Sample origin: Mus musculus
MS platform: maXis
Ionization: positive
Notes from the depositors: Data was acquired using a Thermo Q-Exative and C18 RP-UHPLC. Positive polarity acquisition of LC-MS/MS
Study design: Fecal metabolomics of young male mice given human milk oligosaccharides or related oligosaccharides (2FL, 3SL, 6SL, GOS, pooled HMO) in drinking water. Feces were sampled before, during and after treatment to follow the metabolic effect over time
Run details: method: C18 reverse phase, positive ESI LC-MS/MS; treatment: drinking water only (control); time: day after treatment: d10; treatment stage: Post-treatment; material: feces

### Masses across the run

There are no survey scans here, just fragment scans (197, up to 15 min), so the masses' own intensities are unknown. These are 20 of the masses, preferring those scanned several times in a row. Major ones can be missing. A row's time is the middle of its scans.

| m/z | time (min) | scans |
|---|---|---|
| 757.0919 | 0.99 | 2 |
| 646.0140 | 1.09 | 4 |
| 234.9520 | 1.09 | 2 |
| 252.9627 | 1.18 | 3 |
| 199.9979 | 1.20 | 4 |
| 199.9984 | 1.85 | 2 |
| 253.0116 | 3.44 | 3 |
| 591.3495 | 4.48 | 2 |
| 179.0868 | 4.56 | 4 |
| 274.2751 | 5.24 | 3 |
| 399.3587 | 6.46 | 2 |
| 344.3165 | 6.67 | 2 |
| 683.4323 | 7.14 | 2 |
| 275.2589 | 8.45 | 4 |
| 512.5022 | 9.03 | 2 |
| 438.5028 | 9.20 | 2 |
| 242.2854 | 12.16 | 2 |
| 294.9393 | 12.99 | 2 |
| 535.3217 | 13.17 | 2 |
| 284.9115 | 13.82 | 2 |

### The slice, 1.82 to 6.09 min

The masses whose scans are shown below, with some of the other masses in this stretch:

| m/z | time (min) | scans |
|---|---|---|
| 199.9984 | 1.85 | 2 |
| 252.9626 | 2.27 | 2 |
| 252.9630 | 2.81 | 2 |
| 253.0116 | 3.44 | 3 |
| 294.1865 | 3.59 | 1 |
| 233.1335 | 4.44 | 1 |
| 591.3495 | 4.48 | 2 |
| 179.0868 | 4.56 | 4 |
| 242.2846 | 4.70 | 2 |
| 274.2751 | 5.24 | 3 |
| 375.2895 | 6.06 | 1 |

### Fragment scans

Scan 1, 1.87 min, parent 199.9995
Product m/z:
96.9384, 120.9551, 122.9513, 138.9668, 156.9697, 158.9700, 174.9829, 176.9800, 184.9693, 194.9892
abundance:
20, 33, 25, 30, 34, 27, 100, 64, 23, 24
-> Reads as inorganic or metal-containing ion. Confidence 0.65.

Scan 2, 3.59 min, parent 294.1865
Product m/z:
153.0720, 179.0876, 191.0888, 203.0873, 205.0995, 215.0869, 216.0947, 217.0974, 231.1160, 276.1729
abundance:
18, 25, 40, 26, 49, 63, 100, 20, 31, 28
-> Best ion formula, uncertain: C20H24NO+. Some main peaks are unassigned, so the spectrum may be mixed.

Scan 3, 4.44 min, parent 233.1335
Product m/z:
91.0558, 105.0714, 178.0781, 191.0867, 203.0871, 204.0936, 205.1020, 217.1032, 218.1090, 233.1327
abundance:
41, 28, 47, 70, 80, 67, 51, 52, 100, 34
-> Ion formula C18H17+; adduct and structure open. May be an in-source fragment.

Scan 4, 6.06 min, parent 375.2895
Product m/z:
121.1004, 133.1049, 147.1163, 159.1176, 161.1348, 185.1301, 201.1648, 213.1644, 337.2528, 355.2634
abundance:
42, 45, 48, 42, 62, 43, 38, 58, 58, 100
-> Best ion formula, uncertain: C24H39O3+.

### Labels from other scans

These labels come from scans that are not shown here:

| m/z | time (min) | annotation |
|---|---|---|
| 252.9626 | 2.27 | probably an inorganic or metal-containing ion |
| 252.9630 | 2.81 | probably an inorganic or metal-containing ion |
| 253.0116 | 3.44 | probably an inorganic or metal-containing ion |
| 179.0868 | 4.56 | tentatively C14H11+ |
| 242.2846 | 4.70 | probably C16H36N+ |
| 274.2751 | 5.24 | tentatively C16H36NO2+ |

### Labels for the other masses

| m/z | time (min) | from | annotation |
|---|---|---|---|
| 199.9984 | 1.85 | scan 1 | probably an inorganic or metal-containing ion |
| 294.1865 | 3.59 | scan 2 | tentatively C20H24NO+ (the spectrum may be mixed) |
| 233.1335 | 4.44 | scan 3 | probably C18H17+ |
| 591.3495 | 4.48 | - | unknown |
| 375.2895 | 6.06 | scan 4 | tentatively C24H39O3+ |